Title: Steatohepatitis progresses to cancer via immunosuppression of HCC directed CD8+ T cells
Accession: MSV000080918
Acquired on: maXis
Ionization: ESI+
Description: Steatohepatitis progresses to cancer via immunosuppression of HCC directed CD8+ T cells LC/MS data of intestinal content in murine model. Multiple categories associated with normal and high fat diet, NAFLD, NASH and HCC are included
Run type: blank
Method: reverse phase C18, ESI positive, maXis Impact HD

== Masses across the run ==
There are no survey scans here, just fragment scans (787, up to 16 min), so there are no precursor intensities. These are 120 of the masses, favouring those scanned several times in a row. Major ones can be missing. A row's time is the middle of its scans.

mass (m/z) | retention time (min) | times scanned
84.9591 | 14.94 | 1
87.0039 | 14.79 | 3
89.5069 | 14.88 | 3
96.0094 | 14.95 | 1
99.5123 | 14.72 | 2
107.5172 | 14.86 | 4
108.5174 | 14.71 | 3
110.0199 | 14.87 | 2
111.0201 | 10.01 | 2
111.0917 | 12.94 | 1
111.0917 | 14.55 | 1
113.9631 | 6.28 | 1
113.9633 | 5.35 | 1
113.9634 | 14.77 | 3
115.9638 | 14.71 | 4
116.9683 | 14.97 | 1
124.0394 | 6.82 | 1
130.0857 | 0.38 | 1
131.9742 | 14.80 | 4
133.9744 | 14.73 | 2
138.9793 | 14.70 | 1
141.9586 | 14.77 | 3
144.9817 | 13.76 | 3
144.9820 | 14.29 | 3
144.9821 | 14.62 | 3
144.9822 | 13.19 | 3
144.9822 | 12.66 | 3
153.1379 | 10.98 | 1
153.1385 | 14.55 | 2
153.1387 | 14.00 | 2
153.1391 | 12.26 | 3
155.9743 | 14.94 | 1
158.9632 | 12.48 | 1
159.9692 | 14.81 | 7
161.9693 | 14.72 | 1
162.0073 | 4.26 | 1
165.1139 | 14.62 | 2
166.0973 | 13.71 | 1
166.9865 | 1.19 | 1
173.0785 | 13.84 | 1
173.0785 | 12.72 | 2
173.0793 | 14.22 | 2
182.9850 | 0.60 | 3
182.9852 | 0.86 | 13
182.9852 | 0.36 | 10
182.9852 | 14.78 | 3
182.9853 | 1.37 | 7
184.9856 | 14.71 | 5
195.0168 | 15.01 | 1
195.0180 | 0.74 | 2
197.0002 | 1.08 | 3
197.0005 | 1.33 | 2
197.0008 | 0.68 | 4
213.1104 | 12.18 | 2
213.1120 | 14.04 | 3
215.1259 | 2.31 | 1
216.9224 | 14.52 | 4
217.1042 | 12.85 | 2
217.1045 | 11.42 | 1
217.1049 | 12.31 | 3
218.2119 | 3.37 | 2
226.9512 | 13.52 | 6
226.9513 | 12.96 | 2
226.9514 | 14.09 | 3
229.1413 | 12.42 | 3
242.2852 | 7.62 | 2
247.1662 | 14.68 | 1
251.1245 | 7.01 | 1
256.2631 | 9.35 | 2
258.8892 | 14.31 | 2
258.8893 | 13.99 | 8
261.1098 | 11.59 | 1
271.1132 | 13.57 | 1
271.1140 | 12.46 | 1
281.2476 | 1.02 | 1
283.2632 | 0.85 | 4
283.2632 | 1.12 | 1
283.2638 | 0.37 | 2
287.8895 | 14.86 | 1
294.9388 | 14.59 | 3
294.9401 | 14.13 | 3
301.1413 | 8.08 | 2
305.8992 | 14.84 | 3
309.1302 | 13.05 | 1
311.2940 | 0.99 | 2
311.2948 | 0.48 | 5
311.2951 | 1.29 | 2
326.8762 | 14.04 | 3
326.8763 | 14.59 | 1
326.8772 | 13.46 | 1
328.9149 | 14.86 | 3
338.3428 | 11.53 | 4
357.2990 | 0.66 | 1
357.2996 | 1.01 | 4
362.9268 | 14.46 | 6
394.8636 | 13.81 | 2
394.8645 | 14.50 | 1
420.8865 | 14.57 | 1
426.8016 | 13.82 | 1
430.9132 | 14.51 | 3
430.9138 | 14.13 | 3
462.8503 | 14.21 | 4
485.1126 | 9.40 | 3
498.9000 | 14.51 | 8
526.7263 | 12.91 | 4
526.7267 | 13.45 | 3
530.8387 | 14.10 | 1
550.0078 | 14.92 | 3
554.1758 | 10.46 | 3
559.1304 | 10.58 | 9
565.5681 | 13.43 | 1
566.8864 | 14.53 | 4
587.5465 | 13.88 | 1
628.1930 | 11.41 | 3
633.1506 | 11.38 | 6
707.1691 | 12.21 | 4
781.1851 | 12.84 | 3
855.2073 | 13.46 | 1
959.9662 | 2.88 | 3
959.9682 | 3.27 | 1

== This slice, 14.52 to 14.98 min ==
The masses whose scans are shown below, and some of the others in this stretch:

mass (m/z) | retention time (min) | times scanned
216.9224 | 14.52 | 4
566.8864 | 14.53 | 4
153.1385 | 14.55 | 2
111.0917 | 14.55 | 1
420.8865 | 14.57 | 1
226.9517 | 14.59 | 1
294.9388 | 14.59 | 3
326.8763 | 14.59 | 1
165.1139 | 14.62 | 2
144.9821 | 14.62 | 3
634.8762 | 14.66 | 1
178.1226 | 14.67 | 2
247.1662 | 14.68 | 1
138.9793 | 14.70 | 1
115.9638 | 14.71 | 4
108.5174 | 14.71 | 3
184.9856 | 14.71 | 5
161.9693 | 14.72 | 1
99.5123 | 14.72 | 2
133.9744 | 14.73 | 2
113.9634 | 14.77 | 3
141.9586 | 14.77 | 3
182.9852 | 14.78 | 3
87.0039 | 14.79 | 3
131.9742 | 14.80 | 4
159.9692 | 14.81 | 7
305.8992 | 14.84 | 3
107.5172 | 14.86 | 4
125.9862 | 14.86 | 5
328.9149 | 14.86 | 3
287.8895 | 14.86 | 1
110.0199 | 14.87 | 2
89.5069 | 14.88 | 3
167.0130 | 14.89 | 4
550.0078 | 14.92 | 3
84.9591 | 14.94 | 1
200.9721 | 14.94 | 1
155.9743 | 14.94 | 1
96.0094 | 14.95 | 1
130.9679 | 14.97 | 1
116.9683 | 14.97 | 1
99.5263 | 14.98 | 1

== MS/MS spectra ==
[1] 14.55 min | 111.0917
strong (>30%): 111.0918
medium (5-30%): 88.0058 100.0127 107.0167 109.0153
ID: Ion formula probably C6H11N2+. This scan alone may not settle the call.

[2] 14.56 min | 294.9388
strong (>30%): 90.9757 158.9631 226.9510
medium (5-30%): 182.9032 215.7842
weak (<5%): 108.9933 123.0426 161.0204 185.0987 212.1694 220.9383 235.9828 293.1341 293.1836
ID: Likely salt cluster ion.

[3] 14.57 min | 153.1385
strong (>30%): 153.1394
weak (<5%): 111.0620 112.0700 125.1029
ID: The ion is C9H17N2+. This scan alone may not settle the call.

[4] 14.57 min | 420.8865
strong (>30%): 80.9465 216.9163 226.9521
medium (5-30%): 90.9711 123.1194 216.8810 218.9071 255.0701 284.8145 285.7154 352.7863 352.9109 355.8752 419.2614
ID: Likely inorganic or metal-containing ion. This scan alone may not settle the call.

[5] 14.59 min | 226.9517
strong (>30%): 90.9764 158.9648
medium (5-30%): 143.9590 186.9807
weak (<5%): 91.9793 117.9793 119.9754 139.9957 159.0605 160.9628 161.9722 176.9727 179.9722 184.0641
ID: Likely salt cluster ion. This scan alone may not settle the call.

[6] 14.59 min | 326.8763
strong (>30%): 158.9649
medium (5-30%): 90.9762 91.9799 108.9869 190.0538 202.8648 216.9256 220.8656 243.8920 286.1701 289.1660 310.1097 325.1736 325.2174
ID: Likely inorganic or metal-containing ion. This scan alone may not settle the call.

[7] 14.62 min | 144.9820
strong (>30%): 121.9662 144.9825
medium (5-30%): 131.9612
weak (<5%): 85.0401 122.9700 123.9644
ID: Likely inorganic or metal-containing ion.

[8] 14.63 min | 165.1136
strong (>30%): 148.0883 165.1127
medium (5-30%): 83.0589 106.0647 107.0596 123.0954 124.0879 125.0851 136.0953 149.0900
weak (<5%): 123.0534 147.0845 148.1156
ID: The ion is C8H13N4+.
Annotated peaks:
- 165.1127 = C8H13N4+ precursor
- 148.0883 = C8H10N3+ (loss of NH3)
- 124.0879 = C6H10N3+ (loss of C2H3N)
- 107.0596 = C6H7N2+ (loss of C2H6N2)
- 106.0647 = C7H8N+ (loss of CH5N3)
- 83.0589 = C4H7N2+ (loss of C4H6N2)

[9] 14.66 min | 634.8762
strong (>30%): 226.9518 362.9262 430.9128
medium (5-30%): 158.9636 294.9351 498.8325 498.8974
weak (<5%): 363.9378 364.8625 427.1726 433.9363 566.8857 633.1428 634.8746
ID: Likely salt cluster ion.

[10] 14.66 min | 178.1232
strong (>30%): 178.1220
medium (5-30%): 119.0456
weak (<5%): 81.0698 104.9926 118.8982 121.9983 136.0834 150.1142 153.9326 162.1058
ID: The ion is C11H16NO+. This scan alone may not settle the call.

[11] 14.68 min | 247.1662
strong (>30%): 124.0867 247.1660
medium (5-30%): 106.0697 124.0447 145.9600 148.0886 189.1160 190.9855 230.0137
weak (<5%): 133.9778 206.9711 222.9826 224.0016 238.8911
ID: The ion is C12H19N6+. This scan alone may not settle the call.
Annotated peaks:
- 247.1660 = C12H19N6+ precursor
- 148.0886 = C8H10N3+ (loss of C4H9N3)
- 124.0867 = C6H10N3+

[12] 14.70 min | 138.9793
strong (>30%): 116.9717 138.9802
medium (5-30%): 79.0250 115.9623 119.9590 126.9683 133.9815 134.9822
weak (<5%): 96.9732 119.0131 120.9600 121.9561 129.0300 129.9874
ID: Likely inorganic or metal-containing ion.

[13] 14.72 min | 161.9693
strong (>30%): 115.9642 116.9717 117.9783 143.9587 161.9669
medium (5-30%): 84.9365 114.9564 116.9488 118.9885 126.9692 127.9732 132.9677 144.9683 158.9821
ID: Likely inorganic or metal-containing ion.

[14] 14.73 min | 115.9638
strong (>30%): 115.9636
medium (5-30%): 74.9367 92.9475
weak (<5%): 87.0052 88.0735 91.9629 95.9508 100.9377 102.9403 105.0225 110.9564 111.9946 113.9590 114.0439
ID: Likely inorganic or metal-containing ion.

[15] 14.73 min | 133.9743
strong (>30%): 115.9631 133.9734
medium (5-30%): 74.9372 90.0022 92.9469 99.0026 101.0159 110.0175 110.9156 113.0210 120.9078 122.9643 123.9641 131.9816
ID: Likely inorganic or metal-containing ion.

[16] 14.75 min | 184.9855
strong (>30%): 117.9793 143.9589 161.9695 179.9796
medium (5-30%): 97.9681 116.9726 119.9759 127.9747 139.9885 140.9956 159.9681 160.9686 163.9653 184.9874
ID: Likely inorganic or metal-containing ion.

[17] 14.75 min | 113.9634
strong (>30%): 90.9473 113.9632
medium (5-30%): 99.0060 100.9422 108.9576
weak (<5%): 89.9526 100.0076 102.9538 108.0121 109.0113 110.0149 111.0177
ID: Likely inorganic or metal-containing ion.

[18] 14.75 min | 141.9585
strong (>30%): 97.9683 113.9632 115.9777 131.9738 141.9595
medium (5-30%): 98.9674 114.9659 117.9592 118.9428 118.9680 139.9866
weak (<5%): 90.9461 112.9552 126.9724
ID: Likely inorganic or metal-containing ion.

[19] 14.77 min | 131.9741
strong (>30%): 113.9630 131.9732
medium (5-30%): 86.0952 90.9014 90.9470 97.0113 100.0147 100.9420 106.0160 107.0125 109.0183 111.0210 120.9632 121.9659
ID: Probably not a sample metabolite as such: iron adduct ion, FeC2H6NO2+. This scan alone may not settle the call.

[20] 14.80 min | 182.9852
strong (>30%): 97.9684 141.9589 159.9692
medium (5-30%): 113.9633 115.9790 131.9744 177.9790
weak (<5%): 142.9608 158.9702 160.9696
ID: Likely inorganic or metal-containing ion.

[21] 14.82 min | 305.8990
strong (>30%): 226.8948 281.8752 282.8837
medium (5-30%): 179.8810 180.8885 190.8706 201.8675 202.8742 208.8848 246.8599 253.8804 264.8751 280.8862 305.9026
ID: Likely inorganic or metal-containing ion. This scan alone may not settle the call.

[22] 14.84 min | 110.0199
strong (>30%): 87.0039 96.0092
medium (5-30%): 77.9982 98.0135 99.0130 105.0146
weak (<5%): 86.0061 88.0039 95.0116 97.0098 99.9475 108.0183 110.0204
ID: Likely inorganic or metal-containing ion.

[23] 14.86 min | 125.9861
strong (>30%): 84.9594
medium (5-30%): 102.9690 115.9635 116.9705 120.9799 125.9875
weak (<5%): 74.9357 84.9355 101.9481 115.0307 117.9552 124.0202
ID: Likely inorganic or metal-containing ion.

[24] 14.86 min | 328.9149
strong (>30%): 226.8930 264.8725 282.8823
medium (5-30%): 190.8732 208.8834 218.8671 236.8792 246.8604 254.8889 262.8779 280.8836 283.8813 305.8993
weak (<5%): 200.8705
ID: Likely inorganic or metal-containing ion.

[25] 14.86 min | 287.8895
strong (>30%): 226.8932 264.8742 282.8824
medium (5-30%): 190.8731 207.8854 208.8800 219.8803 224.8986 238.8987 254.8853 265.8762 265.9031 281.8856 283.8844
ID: Likely inorganic or metal-containing ion.

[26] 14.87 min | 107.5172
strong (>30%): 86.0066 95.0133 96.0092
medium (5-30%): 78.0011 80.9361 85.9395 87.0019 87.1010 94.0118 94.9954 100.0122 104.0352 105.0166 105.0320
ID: Not annotated.

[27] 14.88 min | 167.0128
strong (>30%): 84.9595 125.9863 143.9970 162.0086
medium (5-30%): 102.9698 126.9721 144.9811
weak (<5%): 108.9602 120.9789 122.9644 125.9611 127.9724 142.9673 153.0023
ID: Likely inorganic or metal-containing ion.

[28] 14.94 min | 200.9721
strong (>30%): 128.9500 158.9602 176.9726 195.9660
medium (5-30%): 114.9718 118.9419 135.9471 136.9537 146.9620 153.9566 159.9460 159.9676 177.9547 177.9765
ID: Likely inorganic or metal-containing ion.

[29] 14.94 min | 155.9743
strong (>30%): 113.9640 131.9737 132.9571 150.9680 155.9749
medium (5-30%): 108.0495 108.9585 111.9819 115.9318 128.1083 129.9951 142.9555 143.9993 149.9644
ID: Likely inorganic or metal-containing ion.

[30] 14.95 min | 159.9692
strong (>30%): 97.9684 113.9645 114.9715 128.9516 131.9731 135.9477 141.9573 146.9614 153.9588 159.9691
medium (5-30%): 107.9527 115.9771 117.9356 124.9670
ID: Likely inorganic or metal-containing ion.

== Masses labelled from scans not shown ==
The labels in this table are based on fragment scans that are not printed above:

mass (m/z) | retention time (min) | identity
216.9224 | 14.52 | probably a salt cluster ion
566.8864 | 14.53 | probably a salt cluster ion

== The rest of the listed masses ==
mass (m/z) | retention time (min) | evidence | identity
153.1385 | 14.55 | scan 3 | probably C9H17N2+
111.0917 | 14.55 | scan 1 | tentatively C6H11N2+
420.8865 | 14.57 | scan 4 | probably an inorganic or metal-containing ion
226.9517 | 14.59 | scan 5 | probably a salt cluster ion
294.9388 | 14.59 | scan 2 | probably a salt cluster ion
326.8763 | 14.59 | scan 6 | probably an inorganic or metal-containing ion
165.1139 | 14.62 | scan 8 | C8H13N4+
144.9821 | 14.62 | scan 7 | probably an inorganic or metal-containing ion
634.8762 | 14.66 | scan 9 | probably a salt cluster ion
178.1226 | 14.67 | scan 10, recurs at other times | probably C11H16NO+ (perhaps background, or a peak's tail)
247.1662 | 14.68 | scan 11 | probably C12H19N6+
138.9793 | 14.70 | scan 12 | probably an inorganic or metal-containing ion
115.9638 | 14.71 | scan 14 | probably an inorganic or metal-containing ion
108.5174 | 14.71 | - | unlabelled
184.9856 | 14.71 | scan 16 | probably an inorganic or metal-containing ion
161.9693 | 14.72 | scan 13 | probably an inorganic or metal-containing ion
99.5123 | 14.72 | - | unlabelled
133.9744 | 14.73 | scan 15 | probably an inorganic or metal-containing ion
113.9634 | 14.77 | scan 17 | probably an inorganic or metal-containing ion
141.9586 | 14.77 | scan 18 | probably an inorganic or metal-containing ion
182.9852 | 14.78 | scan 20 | probably an inorganic or metal-containing ion
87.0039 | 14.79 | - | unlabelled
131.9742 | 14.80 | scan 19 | probably an iron adduct ion
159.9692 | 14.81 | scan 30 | probably an inorganic or metal-containing ion
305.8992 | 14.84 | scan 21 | probably an inorganic or metal-containing ion
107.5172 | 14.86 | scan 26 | unlabelled
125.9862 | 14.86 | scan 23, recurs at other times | probably an inorganic or metal-containing ion (perhaps background, or a peak's tail)
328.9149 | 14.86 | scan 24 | probably an inorganic or metal-containing ion
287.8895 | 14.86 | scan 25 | probably an inorganic or metal-containing ion
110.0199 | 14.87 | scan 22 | probably an inorganic or metal-containing ion
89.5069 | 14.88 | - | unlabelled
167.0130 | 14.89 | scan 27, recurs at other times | probably an inorganic or metal-containing ion (perhaps background, or a peak's tail)
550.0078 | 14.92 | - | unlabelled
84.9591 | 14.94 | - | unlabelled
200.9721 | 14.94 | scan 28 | probably an inorganic or metal-containing ion
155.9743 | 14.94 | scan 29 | probably an inorganic or metal-containing ion
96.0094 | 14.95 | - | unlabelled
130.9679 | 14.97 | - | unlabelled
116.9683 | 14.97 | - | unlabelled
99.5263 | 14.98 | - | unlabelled